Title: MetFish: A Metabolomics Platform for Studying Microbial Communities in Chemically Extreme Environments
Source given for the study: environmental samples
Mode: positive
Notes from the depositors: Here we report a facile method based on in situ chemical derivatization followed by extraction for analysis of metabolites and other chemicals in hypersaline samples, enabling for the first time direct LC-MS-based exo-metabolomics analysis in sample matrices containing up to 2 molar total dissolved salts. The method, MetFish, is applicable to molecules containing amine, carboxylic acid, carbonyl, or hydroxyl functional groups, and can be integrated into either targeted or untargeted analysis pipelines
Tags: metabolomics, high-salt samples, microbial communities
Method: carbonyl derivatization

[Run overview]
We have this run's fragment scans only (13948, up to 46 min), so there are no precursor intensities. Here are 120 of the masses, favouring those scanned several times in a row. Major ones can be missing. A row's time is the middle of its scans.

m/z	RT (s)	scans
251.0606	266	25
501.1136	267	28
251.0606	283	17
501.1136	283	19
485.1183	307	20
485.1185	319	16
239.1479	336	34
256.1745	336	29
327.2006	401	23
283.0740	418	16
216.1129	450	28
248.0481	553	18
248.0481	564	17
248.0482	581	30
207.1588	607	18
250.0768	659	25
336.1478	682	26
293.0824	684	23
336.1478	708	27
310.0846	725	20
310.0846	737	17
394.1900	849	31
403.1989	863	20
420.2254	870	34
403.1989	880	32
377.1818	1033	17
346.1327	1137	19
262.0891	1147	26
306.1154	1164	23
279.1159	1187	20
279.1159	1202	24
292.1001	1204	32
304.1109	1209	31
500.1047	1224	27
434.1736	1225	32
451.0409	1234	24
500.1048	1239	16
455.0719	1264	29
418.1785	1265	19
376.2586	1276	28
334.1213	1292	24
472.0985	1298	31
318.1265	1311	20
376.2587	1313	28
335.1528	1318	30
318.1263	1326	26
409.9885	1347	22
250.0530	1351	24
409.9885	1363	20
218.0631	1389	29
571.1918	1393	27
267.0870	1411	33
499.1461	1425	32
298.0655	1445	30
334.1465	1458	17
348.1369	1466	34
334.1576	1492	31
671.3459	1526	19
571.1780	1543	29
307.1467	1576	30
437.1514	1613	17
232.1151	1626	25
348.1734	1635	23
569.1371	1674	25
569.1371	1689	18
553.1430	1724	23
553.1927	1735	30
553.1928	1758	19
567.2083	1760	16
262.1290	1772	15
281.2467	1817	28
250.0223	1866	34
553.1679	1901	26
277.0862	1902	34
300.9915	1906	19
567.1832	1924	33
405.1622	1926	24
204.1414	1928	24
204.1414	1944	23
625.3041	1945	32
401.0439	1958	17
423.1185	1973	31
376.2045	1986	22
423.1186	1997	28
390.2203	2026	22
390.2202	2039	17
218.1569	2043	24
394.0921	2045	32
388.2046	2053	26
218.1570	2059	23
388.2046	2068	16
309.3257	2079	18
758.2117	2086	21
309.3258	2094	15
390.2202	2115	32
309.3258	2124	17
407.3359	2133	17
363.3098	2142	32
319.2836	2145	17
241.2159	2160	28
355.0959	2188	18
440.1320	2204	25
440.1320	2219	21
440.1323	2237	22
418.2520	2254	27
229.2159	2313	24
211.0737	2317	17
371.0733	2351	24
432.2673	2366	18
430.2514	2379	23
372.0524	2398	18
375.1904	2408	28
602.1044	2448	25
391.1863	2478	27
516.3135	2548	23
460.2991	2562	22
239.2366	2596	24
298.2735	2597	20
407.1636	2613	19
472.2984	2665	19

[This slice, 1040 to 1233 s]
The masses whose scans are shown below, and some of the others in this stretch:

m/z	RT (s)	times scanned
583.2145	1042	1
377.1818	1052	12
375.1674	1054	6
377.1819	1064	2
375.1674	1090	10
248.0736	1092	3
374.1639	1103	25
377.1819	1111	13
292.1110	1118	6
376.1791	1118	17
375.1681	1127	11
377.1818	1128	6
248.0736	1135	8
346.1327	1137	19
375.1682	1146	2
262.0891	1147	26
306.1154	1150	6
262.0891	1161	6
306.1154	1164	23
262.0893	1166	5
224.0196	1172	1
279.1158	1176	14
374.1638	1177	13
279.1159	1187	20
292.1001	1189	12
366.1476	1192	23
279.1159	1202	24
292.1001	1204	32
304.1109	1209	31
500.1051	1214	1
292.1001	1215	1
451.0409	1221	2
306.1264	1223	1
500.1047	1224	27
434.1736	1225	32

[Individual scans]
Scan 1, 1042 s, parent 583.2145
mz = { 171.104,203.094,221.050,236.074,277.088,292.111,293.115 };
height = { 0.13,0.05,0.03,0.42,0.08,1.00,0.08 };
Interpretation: Tentative composition C28H35N6O4S2+. Class: Naphthalenes.

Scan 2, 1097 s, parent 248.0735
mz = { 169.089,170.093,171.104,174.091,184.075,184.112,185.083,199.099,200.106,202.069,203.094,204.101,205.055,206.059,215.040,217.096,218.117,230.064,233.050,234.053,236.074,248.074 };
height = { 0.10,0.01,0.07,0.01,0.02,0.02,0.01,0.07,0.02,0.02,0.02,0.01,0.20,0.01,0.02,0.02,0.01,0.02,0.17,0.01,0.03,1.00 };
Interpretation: C13H14NO2S+; most likely C13H13NO2S as [M+H]+. No structure assigned.
Assigned peaks:
- 248.074 = C13H14NO2S+ precursor
- 230.064 = C13H12NOS+ loss of H2O
- 202.069 = C12H12NS+ loss of CH2O2
- 200.106 = C13H14NO+ loss of OS
- 184.112 = C13H14N+ loss of O2S
- 184.075 = C12H10NO+ loss of CH4OS

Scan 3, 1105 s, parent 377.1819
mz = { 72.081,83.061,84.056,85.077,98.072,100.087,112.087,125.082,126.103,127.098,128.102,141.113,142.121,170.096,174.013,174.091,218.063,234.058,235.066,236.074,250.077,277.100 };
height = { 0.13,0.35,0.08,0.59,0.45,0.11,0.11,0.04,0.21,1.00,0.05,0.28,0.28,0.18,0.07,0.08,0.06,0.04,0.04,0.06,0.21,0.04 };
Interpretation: Tentative formulas, best first: C18H25N4O5+ 0.19. By mass alone: 85.077 C4H9N2+, 72.081 C4H10N+.

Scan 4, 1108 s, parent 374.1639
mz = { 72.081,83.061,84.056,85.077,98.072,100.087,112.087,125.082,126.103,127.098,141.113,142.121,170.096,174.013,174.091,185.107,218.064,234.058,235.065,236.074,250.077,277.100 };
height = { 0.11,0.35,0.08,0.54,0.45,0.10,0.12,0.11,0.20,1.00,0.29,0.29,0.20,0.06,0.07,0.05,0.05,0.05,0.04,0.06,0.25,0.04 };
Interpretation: Tentative composition C18H24N5O2S+.
Assigned peaks:
- 277.100 = C14H17N2O2S+ loss of C4H7N3
- 250.077 = C10H12N5OS+
- 235.065 = C10H11N4OS+
- 218.064 = C12H12NOS+
- 185.107 = C12H13N2+
- 170.096 = C12H12N+
- 141.113 = C6H13N4+
- 127.098 = C5H11N4+
- 126.103 = C6H12N3+
- 125.082 = C5H9N4+
- 112.087 = C5H10N3+
- 100.087 = C4H10N3+
- 98.072 = C4H8N3+
- 85.077 = C4H9N2+
- 84.056 = C3H6N3+
- 83.061 = C4H7N2+
- 72.081 = C4H10N+

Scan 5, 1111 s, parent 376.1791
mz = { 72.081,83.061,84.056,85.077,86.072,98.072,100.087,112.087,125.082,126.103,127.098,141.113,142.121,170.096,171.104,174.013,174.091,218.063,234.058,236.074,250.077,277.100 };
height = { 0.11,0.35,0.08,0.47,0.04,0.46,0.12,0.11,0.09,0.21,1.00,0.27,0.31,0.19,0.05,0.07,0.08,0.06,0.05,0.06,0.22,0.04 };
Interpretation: By mass alone: 85.077 C4H9N2+, 72.081 C4H10N+.

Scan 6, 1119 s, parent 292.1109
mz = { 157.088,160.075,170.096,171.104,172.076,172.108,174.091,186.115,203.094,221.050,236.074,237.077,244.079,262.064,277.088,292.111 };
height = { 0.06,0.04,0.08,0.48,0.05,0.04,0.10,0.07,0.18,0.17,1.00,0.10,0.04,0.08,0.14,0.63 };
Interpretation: [M+H]+ of C14H17N3O2S; best candidate, uncertain: CC=NNS(=O)(=O)c1cccc2c(N(C)C)cccc12. Class: Naphthalenes.
Possible structures for C14H17N3O2S [M+H]+ (probability):
- CC=NNS(=O)(=O)c1cccc2c(N(C)C)cccc12 (0.57)
- not listed (0.43)
Assigned peaks:
- 292.111 = C14H18N3O2S+ precursor
- 262.064 = C12H12N3O2S+ loss of C2H6
- 236.074 = C12H14NO2S+ loss of C2H4N2
- 172.076 = C11H10NO+
- 170.096 = C12H12N+
- 160.075 = C10H10NO+

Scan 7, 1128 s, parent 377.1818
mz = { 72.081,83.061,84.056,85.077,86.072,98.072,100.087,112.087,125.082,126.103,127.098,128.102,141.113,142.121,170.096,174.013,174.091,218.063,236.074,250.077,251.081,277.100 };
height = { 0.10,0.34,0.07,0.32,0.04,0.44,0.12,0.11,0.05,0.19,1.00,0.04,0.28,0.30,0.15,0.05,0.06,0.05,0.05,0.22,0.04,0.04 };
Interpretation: Tentative formulas, best first: C18H25N4O5+ 0.15. By mass alone: 85.077 C4H9N2+, 72.081 C4H10N+.

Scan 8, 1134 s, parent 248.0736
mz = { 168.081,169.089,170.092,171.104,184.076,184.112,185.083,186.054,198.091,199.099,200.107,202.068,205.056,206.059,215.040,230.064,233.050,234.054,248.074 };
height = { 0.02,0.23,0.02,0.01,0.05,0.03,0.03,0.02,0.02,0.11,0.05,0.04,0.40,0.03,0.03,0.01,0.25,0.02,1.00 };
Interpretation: C13H14NO2S+; most likely C13H13NO2S as [M+H]+. No structure assigned.
Assigned peaks:
- 248.074 = C13H14NO2S+ precursor
- 202.068 = C12H12NS+ loss of CH2O2
- 200.107 = C13H14NO+ loss of OS
- 198.091 = C13H12NO+ loss of H2OS
- 184.112 = C13H14N+ loss of O2S
- 184.076 = C12H10NO+ loss of CH4OS
- 168.081 = C12H10N+ loss of CH4O2S

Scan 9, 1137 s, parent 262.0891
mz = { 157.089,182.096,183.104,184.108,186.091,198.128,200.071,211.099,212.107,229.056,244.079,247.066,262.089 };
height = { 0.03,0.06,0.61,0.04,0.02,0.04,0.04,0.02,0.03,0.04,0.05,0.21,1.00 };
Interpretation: C14H16NO2S+; most likely C14H15NO2S as [M+H]+. No structure assigned.
Assigned peaks:
- 262.089 = C14H16NO2S+ precursor
- 244.079 = C14H14NOS+ loss of H2O
- 212.107 = C14H14NO+ loss of H2OS
- 200.071 = C12H10NO2+ loss of C2H6S
- 198.128 = C14H16N+ loss of O2S
- 182.096 = C13H12N+ loss of CH4O2S

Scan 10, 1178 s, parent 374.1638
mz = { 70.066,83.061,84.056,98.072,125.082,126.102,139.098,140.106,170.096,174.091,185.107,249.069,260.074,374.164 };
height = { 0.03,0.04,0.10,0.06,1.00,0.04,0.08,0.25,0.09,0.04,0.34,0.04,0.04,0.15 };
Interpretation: Unknown.

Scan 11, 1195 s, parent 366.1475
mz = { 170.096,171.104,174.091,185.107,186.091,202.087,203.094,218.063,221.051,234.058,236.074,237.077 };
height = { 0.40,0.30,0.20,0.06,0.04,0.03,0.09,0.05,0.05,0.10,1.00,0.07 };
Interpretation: C17H24N3O4S+; most likely C17H23N3O4S as [M+H]+. No structure assigned. Class: Naphthalenes.
Assigned peaks:
- 234.058 = C12H12NO2S+
- 218.063 = C12H12NOS+
- 185.107 = C12H13N2+
- 170.096 = C12H12N+

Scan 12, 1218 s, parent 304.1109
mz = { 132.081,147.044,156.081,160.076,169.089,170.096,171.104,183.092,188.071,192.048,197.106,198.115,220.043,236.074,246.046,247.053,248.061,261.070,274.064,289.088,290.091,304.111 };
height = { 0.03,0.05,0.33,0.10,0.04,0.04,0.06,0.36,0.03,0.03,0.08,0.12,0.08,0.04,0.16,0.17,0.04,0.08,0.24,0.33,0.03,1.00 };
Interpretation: C15H18N3O2S+; most likely C15H17N3O2S as [M+H]+. No structure assigned.
Assigned peaks:
- 304.111 = C15H18N3O2S+ precursor
- 274.064 = C13H12N3O2S+ loss of C2H6
- 261.070 = C13H13N2O2S+ loss of C2H5N
- 247.053 = C12H11N2O2S+ loss of C3H7N
- 236.074 = C12H14NO2S+ loss of C3H4N2
- 220.043 = C11H10NO2S+ loss of C4H8N2
- 197.106 = C13H13N2+
- 192.048 = C10H10NOS+
- 188.071 = C11H10NO2+
- 183.092 = C12H11N2+
- 170.096 = C12H12N+
- 160.076 = C10H10NO+
- 156.081 = C11H10N+
- 147.044 = C9H7O2+
- 132.081 = C9H10N+

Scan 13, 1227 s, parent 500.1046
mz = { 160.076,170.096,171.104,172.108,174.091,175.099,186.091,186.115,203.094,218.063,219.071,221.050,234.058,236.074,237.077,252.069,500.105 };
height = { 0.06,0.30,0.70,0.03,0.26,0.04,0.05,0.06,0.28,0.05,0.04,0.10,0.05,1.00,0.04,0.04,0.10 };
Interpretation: Tentative composition C22H22N5O5S2+.
Assigned peaks:
- 500.105 = C22H22N5O5S2+ precursor
- 170.096 = C12H12N+
- 160.076 = C10H10NO+

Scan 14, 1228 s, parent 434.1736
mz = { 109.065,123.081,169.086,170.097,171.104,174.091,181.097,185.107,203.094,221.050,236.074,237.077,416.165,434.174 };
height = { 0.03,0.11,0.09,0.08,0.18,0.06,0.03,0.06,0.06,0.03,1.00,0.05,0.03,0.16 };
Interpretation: C21H28N3O5S+; most likely C21H27N3O5S as [M+H]+. No structure assigned.
Assigned peaks:
- 434.174 = C21H28N3O5S+ precursor
- 203.094 = C9H15O5+
- 185.107 = C12H13N2+
- 170.097 = C12H12N+
- 169.086 = C9H13O3+
- 123.081 = C8H11O+

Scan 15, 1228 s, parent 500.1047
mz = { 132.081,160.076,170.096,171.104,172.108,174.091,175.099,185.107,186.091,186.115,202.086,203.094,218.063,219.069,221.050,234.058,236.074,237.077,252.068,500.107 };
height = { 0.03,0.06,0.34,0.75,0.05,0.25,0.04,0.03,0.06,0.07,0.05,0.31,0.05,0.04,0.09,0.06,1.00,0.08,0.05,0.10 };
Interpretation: Tentative composition C22H22N5O5S2+.
Assigned peaks:
- 500.107 = C22H22N5O5S2+ precursor
- 202.086 = C12H12NO2+
- 186.091 = C12H12NO+
- 170.096 = C12H12N+
- 160.076 = C10H10NO+

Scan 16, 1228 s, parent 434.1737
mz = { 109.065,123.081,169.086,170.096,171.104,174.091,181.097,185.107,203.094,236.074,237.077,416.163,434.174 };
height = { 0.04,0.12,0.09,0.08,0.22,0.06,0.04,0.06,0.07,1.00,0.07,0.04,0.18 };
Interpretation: C21H28N3O5S+; most likely C21H27N3O5S as [M+H]+. No structure assigned.
Assigned peaks:
- 434.174 = C21H28N3O5S+ precursor
- 203.094 = C9H15O5+
- 185.107 = C12H13N2+
- 170.096 = C12H12N+
- 169.086 = C9H13O3+
- 123.081 = C8H11O+

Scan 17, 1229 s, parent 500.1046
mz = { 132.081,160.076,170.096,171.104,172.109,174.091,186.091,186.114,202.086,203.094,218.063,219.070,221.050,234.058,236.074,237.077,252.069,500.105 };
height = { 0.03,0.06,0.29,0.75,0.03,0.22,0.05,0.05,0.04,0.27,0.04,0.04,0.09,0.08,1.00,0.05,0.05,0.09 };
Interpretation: Tentative composition C22H22N5O5S2+.
Assigned peaks:
- 500.105 = C22H22N5O5S2+ precursor
- 202.086 = C12H12NO2+
- 186.091 = C12H12NO+
- 170.096 = C12H12N+
- 160.076 = C10H10NO+

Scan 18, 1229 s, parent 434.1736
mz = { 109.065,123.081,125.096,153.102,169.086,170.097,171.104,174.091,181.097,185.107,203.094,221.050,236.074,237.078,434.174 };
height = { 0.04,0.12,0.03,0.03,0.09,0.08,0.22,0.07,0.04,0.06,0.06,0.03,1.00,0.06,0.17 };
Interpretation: C21H28N3O5S+; most likely C21H27N3O5S as [M+H]+. No structure assigned.
Assigned peaks:
- 434.174 = C21H28N3O5S+ precursor
- 185.107 = C12H13N2+
- 181.097 = C9H13N2O2+
- 170.097 = C12H12N+
- 169.086 = C9H13O3+
- 123.081 = C8H11O+
- 109.065 = C7H9O+

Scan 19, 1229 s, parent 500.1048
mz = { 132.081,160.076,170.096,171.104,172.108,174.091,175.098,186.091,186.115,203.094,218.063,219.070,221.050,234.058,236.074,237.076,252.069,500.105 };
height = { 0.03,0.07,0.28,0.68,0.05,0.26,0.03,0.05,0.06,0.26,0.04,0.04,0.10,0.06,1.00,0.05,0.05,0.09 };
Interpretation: Tentative composition C22H22N5O5S2+.
Assigned peaks:
- 500.105 = C22H22N5O5S2+ precursor
- 186.091 = C12H12NO+
- 170.096 = C12H12N+
- 160.076 = C10H10NO+

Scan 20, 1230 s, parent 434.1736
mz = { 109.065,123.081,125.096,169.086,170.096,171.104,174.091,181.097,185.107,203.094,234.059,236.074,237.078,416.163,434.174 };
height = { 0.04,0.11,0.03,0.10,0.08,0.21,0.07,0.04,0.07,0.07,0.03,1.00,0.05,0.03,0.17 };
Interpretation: C21H28N3O5S+; most likely C21H27N3O5S as [M+H]+. No structure assigned.
Assigned peaks:
- 434.174 = C21H28N3O5S+ precursor
- 185.107 = C12H13N2+
- 170.096 = C12H12N+
- 169.086 = C9H13O3+
- 123.081 = C8H11O+

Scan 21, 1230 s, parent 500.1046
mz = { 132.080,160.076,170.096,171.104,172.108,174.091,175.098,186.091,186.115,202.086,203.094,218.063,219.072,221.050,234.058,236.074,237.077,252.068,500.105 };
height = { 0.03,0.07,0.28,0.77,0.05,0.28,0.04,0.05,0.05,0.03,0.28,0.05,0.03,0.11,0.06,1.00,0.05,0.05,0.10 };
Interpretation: Tentative composition C22H22N5O5S2+.
Assigned peaks:
- 500.105 = C22H22N5O5S2+ precursor
- 186.091 = C12H12NO+
- 170.096 = C12H12N+
- 160.076 = C10H10NO+

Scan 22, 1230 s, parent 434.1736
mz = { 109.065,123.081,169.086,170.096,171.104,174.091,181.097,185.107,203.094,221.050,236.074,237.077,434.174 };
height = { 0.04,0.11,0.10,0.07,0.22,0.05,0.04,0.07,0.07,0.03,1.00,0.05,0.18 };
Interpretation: C21H28N3O5S+; most likely C21H27N3O5S as [M+H]+. No structure assigned.
Assigned peaks:
- 434.174 = C21H28N3O5S+ precursor
- 203.094 = C9H15O5+
- 185.107 = C12H13N2+
- 170.096 = C12H12N+
- 169.086 = C9H13O3+
- 123.081 = C8H11O+
- 109.065 = C7H9O+

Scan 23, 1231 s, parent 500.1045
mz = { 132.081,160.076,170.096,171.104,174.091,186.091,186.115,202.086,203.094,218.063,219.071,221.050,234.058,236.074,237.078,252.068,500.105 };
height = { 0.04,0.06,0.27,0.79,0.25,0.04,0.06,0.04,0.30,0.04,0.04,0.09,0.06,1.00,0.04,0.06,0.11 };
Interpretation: Tentative composition C22H22N5O5S2+.
Assigned peaks:
- 500.105 = C22H22N5O5S2+ precursor
- 218.063 = C12H12NOS+
- 186.091 = C12H12NO+
- 170.096 = C12H12N+
- 160.076 = C10H10NO+

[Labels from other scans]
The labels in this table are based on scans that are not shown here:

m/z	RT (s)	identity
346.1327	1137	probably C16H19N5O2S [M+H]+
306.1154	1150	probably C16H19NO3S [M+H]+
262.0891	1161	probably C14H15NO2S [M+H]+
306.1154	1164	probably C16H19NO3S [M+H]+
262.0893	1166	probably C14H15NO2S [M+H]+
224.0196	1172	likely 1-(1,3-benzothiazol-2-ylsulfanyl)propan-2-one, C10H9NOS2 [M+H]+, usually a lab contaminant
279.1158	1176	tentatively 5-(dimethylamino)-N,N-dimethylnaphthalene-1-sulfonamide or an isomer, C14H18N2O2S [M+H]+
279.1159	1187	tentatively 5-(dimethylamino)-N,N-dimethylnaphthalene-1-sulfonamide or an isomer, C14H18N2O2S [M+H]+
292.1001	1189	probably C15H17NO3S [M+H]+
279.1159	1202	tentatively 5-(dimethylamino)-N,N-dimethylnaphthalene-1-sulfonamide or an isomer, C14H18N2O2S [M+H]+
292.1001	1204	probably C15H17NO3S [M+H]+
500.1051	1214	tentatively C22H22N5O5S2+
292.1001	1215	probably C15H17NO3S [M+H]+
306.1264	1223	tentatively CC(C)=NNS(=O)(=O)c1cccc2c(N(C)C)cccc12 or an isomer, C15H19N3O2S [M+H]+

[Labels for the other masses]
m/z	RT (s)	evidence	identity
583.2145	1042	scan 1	tentatively C28H35N6O4S2+
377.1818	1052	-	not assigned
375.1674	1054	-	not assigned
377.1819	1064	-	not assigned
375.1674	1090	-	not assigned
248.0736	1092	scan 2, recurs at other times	probably C13H13NO2S [M+H]+ (perhaps background, or a peak's tail)
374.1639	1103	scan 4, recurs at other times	tentatively C18H24N5O2S+ (perhaps background, or a peak's tail)
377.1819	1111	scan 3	not assigned
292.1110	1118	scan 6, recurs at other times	tentatively CC=NNS(=O)(=O)c1cccc2c(N(C)C)cccc12, C14H17N3O2S [M+H]+ (perhaps background, or a peak's tail)
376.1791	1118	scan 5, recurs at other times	not assigned (perhaps background, or a peak's tail)
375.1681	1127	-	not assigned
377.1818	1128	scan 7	not assigned
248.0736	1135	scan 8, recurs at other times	probably C13H13NO2S [M+H]+ (perhaps background, or a peak's tail)
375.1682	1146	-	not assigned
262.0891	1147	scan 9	probably C14H15NO2S [M+H]+
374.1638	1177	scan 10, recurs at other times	not assigned (perhaps background, or a peak's tail)
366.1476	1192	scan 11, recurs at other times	probably C17H23N3O4S [M+H]+ (perhaps background, or a peak's tail)
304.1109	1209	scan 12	probably C15H17N3O2S [M+H]+
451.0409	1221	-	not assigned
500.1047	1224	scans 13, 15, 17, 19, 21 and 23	tentatively C22H22N5O5S2+
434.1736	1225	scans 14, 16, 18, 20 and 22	probably C21H27N3O5S [M+H]+